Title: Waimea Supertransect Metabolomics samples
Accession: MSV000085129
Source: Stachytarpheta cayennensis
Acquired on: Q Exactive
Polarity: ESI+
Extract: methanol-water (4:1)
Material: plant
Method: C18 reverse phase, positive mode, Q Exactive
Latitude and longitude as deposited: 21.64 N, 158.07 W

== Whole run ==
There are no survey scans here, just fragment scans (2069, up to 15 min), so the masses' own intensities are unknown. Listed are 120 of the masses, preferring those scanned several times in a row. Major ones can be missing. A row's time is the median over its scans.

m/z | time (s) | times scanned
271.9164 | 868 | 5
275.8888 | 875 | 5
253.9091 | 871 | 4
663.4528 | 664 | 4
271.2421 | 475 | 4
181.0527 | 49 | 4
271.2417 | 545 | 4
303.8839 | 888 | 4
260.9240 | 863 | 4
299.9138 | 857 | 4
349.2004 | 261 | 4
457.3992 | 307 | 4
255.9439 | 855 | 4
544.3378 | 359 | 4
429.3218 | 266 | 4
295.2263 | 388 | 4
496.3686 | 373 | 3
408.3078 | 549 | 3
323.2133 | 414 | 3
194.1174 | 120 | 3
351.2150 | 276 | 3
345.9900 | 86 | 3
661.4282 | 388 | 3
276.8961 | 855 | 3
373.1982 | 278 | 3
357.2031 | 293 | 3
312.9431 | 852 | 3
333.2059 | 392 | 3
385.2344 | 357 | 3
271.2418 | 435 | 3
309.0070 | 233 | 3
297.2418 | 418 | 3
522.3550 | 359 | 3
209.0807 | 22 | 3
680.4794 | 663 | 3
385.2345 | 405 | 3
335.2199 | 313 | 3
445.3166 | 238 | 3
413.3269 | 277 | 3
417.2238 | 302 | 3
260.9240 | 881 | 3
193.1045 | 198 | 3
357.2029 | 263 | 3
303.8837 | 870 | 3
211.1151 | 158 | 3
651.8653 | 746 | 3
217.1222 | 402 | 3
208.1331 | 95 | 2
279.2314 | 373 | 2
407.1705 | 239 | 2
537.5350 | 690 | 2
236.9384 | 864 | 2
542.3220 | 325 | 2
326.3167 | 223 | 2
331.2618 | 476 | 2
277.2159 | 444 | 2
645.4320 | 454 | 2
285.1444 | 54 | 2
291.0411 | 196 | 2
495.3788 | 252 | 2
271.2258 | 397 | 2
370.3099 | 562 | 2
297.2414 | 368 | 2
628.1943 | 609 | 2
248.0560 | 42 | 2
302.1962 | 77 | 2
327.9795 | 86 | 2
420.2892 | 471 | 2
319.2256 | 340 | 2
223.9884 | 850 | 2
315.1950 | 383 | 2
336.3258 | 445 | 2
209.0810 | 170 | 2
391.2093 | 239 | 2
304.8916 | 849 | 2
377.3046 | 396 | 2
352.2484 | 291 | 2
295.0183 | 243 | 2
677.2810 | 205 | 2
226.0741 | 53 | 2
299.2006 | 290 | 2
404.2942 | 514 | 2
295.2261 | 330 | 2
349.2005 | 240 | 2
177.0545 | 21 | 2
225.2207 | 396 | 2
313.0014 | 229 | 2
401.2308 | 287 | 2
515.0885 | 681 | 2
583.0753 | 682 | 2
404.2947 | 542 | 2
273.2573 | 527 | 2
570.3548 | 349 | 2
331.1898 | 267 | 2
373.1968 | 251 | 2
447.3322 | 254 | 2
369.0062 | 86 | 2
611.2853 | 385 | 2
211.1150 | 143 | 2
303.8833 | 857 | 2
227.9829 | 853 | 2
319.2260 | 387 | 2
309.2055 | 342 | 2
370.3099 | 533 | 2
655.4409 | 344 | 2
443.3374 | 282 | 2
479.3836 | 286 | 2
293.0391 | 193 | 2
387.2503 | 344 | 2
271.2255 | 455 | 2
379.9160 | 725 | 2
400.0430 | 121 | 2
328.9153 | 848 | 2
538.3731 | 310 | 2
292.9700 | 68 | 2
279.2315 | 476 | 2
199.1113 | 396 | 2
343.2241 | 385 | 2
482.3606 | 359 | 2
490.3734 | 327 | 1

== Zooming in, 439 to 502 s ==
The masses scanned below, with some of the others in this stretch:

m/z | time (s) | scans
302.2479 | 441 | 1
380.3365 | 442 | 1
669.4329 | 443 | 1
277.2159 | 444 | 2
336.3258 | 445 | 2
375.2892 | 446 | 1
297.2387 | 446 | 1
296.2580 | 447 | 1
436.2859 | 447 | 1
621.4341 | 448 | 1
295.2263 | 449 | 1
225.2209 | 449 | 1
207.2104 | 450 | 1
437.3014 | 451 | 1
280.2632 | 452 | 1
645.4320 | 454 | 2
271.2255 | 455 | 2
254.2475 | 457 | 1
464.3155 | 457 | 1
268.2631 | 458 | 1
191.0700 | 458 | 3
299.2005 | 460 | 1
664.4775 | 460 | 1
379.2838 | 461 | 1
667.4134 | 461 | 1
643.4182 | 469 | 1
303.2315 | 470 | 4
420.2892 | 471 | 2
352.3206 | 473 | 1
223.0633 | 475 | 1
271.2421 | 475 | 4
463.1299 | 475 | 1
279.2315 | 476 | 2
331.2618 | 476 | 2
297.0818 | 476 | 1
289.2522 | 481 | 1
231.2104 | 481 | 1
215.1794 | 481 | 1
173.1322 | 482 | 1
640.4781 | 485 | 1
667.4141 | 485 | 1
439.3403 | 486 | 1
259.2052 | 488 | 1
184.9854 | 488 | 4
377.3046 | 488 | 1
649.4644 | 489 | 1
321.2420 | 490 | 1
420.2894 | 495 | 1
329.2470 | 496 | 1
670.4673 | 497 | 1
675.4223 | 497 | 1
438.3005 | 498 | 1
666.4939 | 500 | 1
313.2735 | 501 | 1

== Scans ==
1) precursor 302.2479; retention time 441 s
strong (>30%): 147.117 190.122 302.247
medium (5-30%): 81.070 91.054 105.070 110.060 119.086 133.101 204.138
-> C20H32NO+; most likely C20H31NO as [M+H]+. No structure assigned. (p = 0.77).
Peak assignments:
  81.070 C6H9+
  91.054 C7H7+
  105.070 C8H9+
  110.060 C6H8NO+
  119.086 C9H11+
  133.101 C10H13+
  147.117 C11H15+
  190.122 C12H16NO+
  204.138 C13H18NO+
  302.247 C20H32NO+ (precursor)

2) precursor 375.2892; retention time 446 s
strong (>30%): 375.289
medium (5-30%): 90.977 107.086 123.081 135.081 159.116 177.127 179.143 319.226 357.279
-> Best ion formula, uncertain: C24H39O3+. (p = 0.87).
Peak assignments:
  107.086 C8H11+
  123.081 C8H11O+
  135.081 C9H11O+
  159.116 C12H15+
  177.127 C12H17O+
  179.143 C12H19O+
  319.226 C20H31O3+
  357.279 C24H37O2+
  375.289 C24H39O3+ (precursor)

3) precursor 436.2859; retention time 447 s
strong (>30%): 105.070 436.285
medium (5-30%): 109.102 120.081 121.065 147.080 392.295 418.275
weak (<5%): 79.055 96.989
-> Low-mass fragments fit 121.065 C8H9O+, 120.081 C8H10N+, 109.102 C8H13+, 105.070 C8H9+, 79.055 C6H7+. Possible markers: 120.081 (phenylalanine immonium).

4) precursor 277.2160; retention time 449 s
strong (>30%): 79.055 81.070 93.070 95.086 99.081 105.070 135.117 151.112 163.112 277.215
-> Composition C18H29O2+; not identified further. (p = 1.00).
Peak assignments:
  79.055 C6H7+
  81.070 C6H9+
  93.070 C7H9+
  95.086 C7H11+
  99.081 C6H11O+
  105.070 C8H9+
  135.117 C10H15+
  151.112 C10H15O+
  163.112 C11H15O+
  277.215 C18H29O2+ (precursor)

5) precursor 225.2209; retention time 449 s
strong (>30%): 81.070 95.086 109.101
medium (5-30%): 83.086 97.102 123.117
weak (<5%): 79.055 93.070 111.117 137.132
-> Composition C15H29O+; not identified further. (p = 1.00).
Peak assignments:
  81.070 C6H9+
  83.086 C6H11+
  95.086 C7H11+
  97.102 C7H13+
  109.101 C8H13+
  123.117 C9H15+
  137.132 C10H17+

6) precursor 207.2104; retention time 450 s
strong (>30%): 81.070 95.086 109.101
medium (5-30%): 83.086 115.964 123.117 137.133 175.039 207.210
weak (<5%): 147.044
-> Composition C15H27+; not identified further. (p = 0.99).
Peak assignments:
  81.070 C6H9+
  83.086 C6H11+
  95.086 C7H11+
  109.101 C8H13+
  123.117 C9H15+
  137.133 C10H17+
  207.210 C15H27+ (precursor)

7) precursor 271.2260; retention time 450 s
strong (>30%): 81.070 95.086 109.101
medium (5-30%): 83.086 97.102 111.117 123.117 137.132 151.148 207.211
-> C16H31O3+; most likely C16H30O3 as [M+H]+. No structure assigned. (p = 0.86).
Peak assignments:
  81.070 C6H9+
  83.086 C6H11+
  95.086 C7H11+
  97.102 C7H13+
  109.101 C8H13+
  111.117 C8H15+
  123.117 C9H15+
  137.132 C10H17+
  151.148 C11H19+
  207.211 C15H27+

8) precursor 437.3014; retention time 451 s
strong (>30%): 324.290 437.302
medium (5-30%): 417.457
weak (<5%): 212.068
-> Composition C27H42NaO3+; not identified further. Another ion of the same compound would help confirm this.

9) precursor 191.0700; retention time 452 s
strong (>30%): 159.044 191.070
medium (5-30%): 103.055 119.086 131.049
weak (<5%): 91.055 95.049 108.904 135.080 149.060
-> Composition C11H11O3+; not identified further. (p = 1.00).
Peak assignments:
  103.055 C8H7+
  119.086 C9H11+
  131.049 C9H7O+
  159.044 C10H7O2+
  191.070 C11H11O3+ (precursor)

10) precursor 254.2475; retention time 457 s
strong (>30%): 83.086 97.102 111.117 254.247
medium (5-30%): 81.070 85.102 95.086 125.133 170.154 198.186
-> Composition C16H32NO+; not identified further. (p = 1.00).
Peak assignments:
  81.070 C6H9+
  83.086 C6H11+
  85.102 C6H13+
  95.086 C7H11+
  97.102 C7H13+
  111.117 C8H15+
  125.133 C9H17+
  170.154 C10H20NO+
  198.186 C12H24NO+
  254.247 C16H32NO+ (precursor)

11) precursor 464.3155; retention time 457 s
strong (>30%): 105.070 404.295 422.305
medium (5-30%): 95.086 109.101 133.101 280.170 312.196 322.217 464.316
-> Best ion formula, uncertain: C30H42NO3+. (p = 0.89).
Peak assignments:
  95.086 C7H11+
  105.070 C8H9+
  109.101 C8H13+
  133.101 C10H13+
  280.170 C19H22NO+
  312.196 C20H26NO2+
  322.217 C22H28NO+
  404.295 C28H38NO+
  422.305 C28H40NO2+
  464.316 C30H42NO3+ (precursor)

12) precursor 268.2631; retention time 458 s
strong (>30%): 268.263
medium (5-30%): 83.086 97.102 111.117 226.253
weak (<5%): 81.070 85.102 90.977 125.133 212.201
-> C17H34NO+; most likely C17H33NO as [M+H]+. No structure assigned. (p = 0.82).
Peak assignments:
  81.070 C6H9+
  83.086 C6H11+
  85.102 C6H13+
  97.102 C7H13+
  111.117 C8H15+
  125.133 C9H17+
  212.201 C13H26NO+
  226.253 C15H32N+
  268.263 C17H34NO+ (precursor)

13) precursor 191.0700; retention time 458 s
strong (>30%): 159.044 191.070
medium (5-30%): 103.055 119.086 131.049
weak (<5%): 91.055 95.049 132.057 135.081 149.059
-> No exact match. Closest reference: Sinapyl alcohol, COc1cc(C=CCO)cc(OC)c1O ([M+H-H2O]+ 193.0859), shifted by -2.0157 (-H2). 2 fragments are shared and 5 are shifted. That gives C11H11O3+. Treat the relationship as a lead only.
Peak assignments:
  91.055 C7H7+
  95.049 C6H7O+
  103.055 C8H7+
  119.086 C9H11+
  131.049 C9H7O+
  135.081 C9H11O+
  149.059 C9H9O2+
  159.044 C10H7O2+
  191.070 C11H11O3+ (precursor)

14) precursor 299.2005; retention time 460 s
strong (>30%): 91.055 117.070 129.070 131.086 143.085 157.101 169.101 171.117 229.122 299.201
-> Composition C20H27O2+; not identified further. (p = 1.00).
Peak assignments:
  91.055 C7H7+
  117.070 C9H9+
  129.070 C10H9+
  131.086 C10H11+
  143.085 C11H11+
  157.101 C12H13+
  169.101 C13H13+
  171.117 C13H15+
  229.122 C15H17O2+
  299.201 C20H27O2+ (precursor)

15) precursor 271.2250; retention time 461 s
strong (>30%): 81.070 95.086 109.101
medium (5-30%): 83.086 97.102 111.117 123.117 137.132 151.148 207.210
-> C16H31O3+; most likely C16H30O3 as [M+H]+. No structure assigned. (p = 0.87).
Peak assignments:
  81.070 C6H9+
  83.086 C6H11+
  95.086 C7H11+
  97.102 C7H13+
  109.101 C8H13+
  111.117 C8H15+
  123.117 C9H15+
  137.132 C10H17+
  151.148 C11H19+
  207.210 C15H27+

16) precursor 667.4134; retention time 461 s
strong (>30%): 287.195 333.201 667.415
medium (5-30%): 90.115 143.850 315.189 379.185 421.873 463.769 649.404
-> Losses from the precursor: H2O to 649.404. Ranked ion formulas (unconfirmed): C33H60N2NaO10+, score 0.10.

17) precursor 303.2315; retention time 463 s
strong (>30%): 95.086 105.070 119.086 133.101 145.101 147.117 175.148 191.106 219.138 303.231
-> Composition C20H31O2+; not identified further. (p = 1.00).
Peak assignments:
  95.086 C7H11+
  105.070 C8H9+
  119.086 C9H11+
  133.101 C10H13+
  145.101 C11H13+
  147.117 C11H15+
  175.148 C13H19+
  191.106 C12H15O2+
  219.138 C14H19O2+
  303.231 C20H31O2+ (precursor)

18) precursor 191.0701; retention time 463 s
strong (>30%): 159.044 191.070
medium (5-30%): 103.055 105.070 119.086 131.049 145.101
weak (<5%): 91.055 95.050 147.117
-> Composition C11H11O3+; not identified further. (p = 1.00).
Peak assignments:
  91.055 C7H7+
  95.050 C6H7O+
  103.055 C8H7+
  105.070 C8H9+
  119.086 C9H11+
  131.049 C9H7O+
  159.044 C10H7O2+
  191.070 C11H11O3+ (precursor)

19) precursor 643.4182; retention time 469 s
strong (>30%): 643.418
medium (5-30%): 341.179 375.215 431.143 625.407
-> Best ion formula, uncertain: C36H60NaO8+. (p = 0.90).
Peak assignments:
  375.215 C20H32NaO5+
  625.407 C36H58NaO7+
  643.418 C36H60NaO8+ (precursor)

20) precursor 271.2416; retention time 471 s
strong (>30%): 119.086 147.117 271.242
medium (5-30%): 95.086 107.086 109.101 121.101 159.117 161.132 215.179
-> Composition C20H31+; not identified further. (p = 1.00).
Peak assignments:
  95.086 C7H11+
  107.086 C8H11+
  109.101 C8H13+
  119.086 C9H11+
  121.101 C9H13+
  147.117 C11H15+
  159.117 C12H15+
  161.132 C12H17+
  215.179 C16H23+
  271.242 C20H31+ (precursor)

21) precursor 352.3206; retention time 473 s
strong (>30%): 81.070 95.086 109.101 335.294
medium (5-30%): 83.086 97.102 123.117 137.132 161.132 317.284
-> A weak lead: FA 22:3, C22H38O2, [M+NH4]+. (p = 0.55).
Peak assignments:
  81.070 C6H9+
  83.086 C6H11+
  95.086 C7H11+
  97.102 C7H13+
  109.101 C8H13+
  123.117 C9H15+
  137.132 C10H17+
  161.132 C12H17+
  317.284 C22H37O+
  335.294 C22H39O2+

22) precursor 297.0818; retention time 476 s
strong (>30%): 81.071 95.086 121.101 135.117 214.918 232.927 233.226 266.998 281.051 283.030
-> Low-mass fragments fit 95.086 C7H11+, 81.071 C6H9+.

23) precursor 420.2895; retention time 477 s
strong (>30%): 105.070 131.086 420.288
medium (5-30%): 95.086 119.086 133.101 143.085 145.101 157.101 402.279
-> Composition C28H38NO2+; not identified further. (p = 1.00).
Peak assignments:
  95.086 C7H11+
  105.070 C8H9+
  119.086 C9H11+
  131.086 C10H11+
  133.101 C10H13+
  143.085 C11H11+
  145.101 C11H13+
  157.101 C12H13+
  402.279 C28H36NO+
  420.288 C28H38NO2+ (precursor)

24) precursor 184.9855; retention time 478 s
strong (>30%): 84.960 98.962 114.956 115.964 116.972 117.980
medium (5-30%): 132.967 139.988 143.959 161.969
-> Likely inorganic or metal-containing ion. (p = 0.80)

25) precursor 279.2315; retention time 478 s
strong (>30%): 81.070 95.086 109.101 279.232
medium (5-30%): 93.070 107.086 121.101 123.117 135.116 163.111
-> Likely the lipid FA 18:3 (C18H30O2, [M+H]+). (p = 0.82).
Peak assignments:
  81.070 C6H9+
  93.070 C7H9+
  95.086 C7H11+
  107.086 C8H11+
  109.101 C8H13+
  121.101 C9H13+
  123.117 C9H15+
  135.116 C10H15+
  163.111 C11H15O+
  279.232 C18H31O2+ (precursor)

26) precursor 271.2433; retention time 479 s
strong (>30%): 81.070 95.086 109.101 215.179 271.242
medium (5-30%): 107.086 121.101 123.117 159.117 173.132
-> Low-mass fragments fit 173.132 C13H17+, 159.117 C12H15+, 123.117 C9H15+, 121.101 C9H13+, 109.101 C8H13+, 107.086 C8H11+, 95.086 C7H11+, 81.070 C6H9+.

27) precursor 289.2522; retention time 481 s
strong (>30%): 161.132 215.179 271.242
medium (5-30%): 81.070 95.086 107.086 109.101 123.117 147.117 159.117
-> C20H33O+; most likely C20H32O as [M+H]+. No structure assigned. (p = 0.82).
Peak assignments:
  81.070 C6H9+
  95.086 C7H11+
  107.086 C8H11+
  109.101 C8H13+
  123.117 C9H15+
  147.117 C11H15+
  159.117 C12H15+
  161.132 C12H17+
  215.179 C16H23+
  271.242 C20H31+

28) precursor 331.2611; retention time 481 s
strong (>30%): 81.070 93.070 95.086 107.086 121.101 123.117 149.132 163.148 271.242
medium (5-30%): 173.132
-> Composition C22H35O2+; not identified further. (p = 0.99).
Peak assignments:
  81.070 C6H9+
  93.070 C7H9+
  95.086 C7H11+
  107.086 C8H11+
  121.101 C9H13+
  123.117 C9H15+
  149.132 C11H17+
  163.148 C12H19+
  173.132 C13H17+
  271.242 C20H31+

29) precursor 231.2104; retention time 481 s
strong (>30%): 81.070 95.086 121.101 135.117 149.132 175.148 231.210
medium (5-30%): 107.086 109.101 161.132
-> Composition C17H27+; not identified further. (p = 1.00).
Candidates for C17H28O [M+H-H2O]+, with the chance of each:
  5% OC1(C2CCC3CCCCC3C2)C2CCCCC21
  5% 8-(cyclohepten-1-yl)spiro[4.5]decan-8-ol, OC1(C2=CCCCCC2)CCC2(CCCC2)CC1
  4% di(cycloocten-1-yl)methanol, OC(C1=CCCCCCC1)C1=CCCCCCC1
  86% none of these
Peak assignments:
  81.070 C6H9+
  95.086 C7H11+
  107.086 C8H11+
  109.101 C8H13+
  121.101 C9H13+
  135.117 C10H15+
  149.132 C11H17+
  161.132 C12H17+
  175.148 C13H19+
  231.210 C17H27+ (precursor)

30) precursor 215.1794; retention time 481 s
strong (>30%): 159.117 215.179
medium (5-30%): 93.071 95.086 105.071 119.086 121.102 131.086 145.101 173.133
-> Composition C16H23+; not identified further. (p = 1.00).
Peak assignments:
  93.071 C7H9+
  95.086 C7H11+
  105.071 C8H9+
  119.086 C9H11+
  121.102 C9H13+
  131.086 C10H11+
  145.101 C11H13+
  159.117 C12H15+
  173.133 C13H17+
  215.179 C16H23+ (precursor)

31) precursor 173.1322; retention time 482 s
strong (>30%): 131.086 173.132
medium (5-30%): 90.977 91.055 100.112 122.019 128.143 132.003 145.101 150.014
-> Composition C13H17+; not identified further. (p = 1.00).
Candidates, with the chance of each:
  5% 4,6,7-trimethyl-1,2,3,4-tetrahydronaphthalen-1-ol, Cc1cc2c(cc1C)C(O)CCC2C as [M+H-H2O]+
  4% 2,2,4,7-tetramethyl-1,3-dihydroinden-1-ol, Cc1ccc(C)c2c1CC(C)(C)C2O as [M+H-H2O]+
  3% 1,1,6-Trimethyl-1,2-dihydronaphthalene, Cc1ccc2c(c1)C=CCC2(C)C as [M+H]+
  88% none of these
Peak assignments:
  91.055 C7H7+
  131.086 C10H11+
  145.101 C11H13+
  173.132 C13H17+ (precursor)

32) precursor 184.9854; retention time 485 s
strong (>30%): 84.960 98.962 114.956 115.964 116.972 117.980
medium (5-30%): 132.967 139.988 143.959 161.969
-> Likely inorganic or metal-containing ion. (p = 0.80)

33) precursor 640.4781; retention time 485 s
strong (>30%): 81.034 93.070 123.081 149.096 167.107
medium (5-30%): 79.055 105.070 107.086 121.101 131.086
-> C36H66NO8+; most likely C36H62O8 as [M+NH4]+. No structure assigned. Another ion of the same compound would help confirm this. (p = 0.83).
Peak assignments:
  79.055 C6H7+
  81.034 C5H5O+
  93.070 C7H9+
  105.070 C8H9+
  107.086 C8H11+
  121.101 C9H13+
  123.081 C8H11O+
  131.086 C10H11+
  149.096 C10H13O+
  167.107 C10H15O2+

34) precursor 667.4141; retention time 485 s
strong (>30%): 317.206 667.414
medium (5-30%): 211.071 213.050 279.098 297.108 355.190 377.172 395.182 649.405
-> Comes out with scan 33, and the two masses fit one molecule, C36H62O8, as [M+NH4]+ there and [M+2Na-H]+ here. Without that clue: Losses from the precursor: H2O to 649.405.

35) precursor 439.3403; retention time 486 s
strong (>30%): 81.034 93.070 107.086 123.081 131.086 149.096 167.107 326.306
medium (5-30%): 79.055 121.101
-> Best formula C26H46O5 as [M+H]+; not identified further.
Peak assignments:
  79.055 C6H7+
  81.034 C5H5O+
  93.070 C7H9+
  107.086 C8H11+
  121.101 C9H13+
  123.081 C8H11O+
  131.086 C10H11+
  149.096 C10H13O+
  167.107 C10H15O2+

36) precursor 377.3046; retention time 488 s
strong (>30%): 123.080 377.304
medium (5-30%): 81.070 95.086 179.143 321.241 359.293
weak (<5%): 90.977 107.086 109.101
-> Composition C24H41O3+; not identified further. (p = 0.99).
Candidates for C24H40O3 [M+H]+, with the chance of each:
  17% CCCCCc1oc(C=CCCCCCCCCCCC(=O)O)c(C)c1C (in silico)
  83% none of these
Peak assignments:
  81.070 C6H9+
  95.086 C7H11+
  107.086 C8H11+
  109.101 C8H13+
  123.080 C8H11O+
  179.143 C12H19O+
  377.304 C24H41O3+ (precursor)

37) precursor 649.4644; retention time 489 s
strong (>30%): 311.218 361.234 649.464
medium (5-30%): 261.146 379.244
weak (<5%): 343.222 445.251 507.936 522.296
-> Tentatively CCCCCC(O)C=CC1C(O)CC(O)C1CCCCCCC(=O)OCC(CO)OC(=O)CCCCCCCCCC(C)C or a related isomer (C36H66O8, [M+Na]+). (p = 0.52). Likely class: Fatty Acyls.
Peak assignments:
  261.146 C14H22NaO3+
  361.234 C20H34NaO4+
  649.464 C36H66NaO8+ (precursor)

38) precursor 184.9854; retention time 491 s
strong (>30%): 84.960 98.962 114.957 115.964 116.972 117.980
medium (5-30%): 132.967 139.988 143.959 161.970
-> Likely inorganic or metal-containing ion. (p = 0.80)

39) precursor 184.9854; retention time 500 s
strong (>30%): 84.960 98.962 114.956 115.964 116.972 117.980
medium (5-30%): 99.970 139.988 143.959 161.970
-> Likely inorganic or metal-containing ion. (p = 0.80)

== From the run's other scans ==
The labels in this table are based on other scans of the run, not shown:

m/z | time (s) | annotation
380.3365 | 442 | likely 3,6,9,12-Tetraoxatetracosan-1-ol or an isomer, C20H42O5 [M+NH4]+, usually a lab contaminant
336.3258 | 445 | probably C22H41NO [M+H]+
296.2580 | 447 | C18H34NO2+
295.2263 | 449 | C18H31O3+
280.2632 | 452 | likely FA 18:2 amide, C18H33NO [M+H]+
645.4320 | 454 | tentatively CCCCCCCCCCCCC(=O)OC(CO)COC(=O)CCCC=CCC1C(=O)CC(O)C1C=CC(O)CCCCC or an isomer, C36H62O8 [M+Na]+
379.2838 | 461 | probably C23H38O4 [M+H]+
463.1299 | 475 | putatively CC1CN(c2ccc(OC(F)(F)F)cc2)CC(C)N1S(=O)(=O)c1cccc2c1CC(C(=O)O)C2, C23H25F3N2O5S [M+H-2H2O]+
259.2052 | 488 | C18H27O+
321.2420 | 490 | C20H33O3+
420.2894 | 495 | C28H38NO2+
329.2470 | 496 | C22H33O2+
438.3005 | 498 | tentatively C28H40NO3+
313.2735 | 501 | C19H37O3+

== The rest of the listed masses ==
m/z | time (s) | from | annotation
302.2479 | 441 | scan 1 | probably C20H31NO [M+H]+
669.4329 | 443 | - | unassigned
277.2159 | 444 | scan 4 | C18H29O2+
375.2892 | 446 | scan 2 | tentatively C24H39O3+
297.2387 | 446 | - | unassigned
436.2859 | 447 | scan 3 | unassigned
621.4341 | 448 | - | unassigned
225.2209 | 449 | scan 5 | C15H29O+
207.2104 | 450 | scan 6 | C15H27+
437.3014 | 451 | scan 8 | probably C27H42NaO3+
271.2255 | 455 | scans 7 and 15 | probably C16H30O3 [M+H]+
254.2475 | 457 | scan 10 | C16H32NO+
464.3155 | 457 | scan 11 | tentatively C30H42NO3+
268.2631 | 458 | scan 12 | probably C17H33NO [M+H]+
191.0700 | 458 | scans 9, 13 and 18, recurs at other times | C11H11O3+ (perhaps background, or a peak's tail)
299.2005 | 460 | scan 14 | C20H27O2+
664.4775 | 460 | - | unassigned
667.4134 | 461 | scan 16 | unassigned
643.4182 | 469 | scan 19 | tentatively C36H60NaO8+
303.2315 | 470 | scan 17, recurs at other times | C20H31O2+ (perhaps background, or a peak's tail)
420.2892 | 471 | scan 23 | C28H38NO2+
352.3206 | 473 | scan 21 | tentatively FA 22:3, C22H38O2 [M+NH4]+
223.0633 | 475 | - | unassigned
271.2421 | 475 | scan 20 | C20H31+
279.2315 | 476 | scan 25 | likely FA 18:3, C18H30O2 [M+H]+
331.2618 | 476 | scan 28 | C22H35O2+
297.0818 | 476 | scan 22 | unassigned
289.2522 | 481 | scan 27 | probably C20H32O [M+H]+
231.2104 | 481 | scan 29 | C17H27+
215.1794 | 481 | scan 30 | C16H23+
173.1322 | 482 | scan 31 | C13H17+
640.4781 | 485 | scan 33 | probably C36H62O8 [M+NH4]+
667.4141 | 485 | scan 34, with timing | probably [M+2Na-H]+ of the molecule that gives 640.4781 (C36H62O8)
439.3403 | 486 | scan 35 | probably C26H46O5 [M+H]+
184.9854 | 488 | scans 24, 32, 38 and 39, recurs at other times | probably an inorganic or metal-containing ion (perhaps background, or a peak's tail)
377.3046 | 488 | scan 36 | C24H41O3+
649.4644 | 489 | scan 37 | tentatively CCCCCC(O)C=CC1C(O)CC(O)C1CCCCCCC(=O)OCC(CO)OC(=O)CCCCCCCCCC(C)C or an isomer, C36H66O8 [M+Na]+
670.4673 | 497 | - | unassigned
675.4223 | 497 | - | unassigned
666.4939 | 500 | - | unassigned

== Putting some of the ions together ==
- At 485 s, 2 masses probably come from one molecule, C36H62O8: 640.4781 [M+NH4]+ and 667.4141 [M+2Na-H]+.